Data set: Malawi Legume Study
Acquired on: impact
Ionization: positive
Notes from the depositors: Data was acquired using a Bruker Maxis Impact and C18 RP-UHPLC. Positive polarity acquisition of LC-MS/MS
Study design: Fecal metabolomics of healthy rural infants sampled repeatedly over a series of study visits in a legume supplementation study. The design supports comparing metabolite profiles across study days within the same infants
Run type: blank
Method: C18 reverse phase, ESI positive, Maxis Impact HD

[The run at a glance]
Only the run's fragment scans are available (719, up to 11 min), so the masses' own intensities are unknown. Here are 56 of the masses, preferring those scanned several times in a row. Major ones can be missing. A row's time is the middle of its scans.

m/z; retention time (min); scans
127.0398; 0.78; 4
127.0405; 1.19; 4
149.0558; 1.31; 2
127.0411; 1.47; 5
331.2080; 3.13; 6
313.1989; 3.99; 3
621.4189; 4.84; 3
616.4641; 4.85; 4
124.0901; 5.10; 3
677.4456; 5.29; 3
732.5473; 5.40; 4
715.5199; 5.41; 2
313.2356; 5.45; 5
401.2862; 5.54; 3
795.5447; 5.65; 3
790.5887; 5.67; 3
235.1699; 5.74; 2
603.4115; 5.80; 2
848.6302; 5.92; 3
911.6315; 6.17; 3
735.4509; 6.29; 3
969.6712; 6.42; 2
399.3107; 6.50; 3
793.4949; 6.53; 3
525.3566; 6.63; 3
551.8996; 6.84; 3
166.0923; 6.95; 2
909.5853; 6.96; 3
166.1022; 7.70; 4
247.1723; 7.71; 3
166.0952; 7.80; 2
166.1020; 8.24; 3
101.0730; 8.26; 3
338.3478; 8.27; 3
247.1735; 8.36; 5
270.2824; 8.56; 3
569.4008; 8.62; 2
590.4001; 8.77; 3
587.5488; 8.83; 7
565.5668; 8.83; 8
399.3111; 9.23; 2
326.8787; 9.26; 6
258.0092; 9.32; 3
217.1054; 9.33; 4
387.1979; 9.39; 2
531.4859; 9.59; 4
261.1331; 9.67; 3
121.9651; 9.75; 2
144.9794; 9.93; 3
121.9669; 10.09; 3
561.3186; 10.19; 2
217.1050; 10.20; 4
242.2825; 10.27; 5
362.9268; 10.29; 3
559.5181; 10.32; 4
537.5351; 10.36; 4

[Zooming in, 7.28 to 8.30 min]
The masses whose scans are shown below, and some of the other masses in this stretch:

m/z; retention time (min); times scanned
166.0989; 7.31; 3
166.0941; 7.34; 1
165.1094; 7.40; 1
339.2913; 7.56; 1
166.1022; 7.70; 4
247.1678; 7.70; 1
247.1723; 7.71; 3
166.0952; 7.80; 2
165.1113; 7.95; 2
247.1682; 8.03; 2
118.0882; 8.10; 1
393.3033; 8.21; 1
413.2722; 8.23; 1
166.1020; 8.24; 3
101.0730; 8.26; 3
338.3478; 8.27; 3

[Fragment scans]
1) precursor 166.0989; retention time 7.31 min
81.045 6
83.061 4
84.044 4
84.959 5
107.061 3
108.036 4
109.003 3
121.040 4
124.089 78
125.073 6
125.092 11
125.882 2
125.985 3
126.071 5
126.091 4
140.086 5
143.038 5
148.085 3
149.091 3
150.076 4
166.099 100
Neutral losses: C2H2O to 124.089. Fragments with one fitting formula: 84.044 C4H6NO+, 81.045 C4H5N2+. Tentative formulas, best first: C8H12N3O+ 0.25.

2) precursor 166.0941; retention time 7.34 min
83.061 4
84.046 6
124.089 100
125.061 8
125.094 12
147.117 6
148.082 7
Unknown.

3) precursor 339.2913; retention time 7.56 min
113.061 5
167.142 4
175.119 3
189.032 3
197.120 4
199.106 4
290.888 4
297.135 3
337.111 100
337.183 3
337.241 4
Ion formula probably C21H39O3+. A better scan would help confirm this. Much of the strong signal is not assigned to this ion.

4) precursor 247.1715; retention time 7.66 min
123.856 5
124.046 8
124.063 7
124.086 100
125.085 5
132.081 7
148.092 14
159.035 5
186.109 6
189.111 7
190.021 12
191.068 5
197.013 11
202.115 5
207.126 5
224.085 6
Ion formula probably C16H23O2+. A better scan would help confirm this. Much of the strong signal is not assigned to this ion.

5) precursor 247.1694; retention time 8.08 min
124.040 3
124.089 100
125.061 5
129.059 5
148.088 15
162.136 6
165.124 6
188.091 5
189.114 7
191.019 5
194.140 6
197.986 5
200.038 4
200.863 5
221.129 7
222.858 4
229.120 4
Ion formula probably C16H23O2+. A better scan would help confirm this.
Peak assignments: 125.061 C7H9O2+

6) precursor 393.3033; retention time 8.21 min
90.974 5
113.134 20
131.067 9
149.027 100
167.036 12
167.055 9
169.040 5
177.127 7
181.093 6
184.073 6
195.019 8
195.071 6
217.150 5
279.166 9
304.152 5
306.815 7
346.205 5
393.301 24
Ion formula probably C24H41O4+. A better scan would help confirm this. Much of the strong signal is not assigned to this ion.

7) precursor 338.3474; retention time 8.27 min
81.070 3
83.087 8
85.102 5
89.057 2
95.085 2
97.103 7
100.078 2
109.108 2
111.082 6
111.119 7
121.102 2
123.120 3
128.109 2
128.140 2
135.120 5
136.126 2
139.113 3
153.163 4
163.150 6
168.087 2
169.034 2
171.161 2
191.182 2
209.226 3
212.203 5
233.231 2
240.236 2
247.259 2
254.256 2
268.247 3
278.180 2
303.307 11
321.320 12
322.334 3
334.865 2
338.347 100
Neutral losses: NH3 to 321.320. Fragments with one fitting formula: 121.102 C9H13+, 97.103 C7H13+, 85.102 C6H13+, 81.070 C6H9+.

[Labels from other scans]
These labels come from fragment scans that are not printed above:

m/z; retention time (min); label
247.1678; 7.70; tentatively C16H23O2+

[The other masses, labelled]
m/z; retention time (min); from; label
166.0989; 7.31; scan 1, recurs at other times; not assigned (perhaps background, or a peak's tail)
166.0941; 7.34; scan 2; not assigned
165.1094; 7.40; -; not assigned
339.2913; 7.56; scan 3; tentatively C21H39O3+ (the spectrum may be mixed)
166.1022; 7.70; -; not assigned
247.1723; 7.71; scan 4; tentatively C16H23O2+ (the spectrum may be mixed)
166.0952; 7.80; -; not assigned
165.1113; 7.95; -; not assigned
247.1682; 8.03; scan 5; tentatively C16H23O2+
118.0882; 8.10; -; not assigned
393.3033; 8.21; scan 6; tentatively C24H41O4+ (the spectrum may be mixed)
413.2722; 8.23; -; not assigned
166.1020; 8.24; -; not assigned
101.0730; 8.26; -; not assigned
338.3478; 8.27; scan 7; not assigned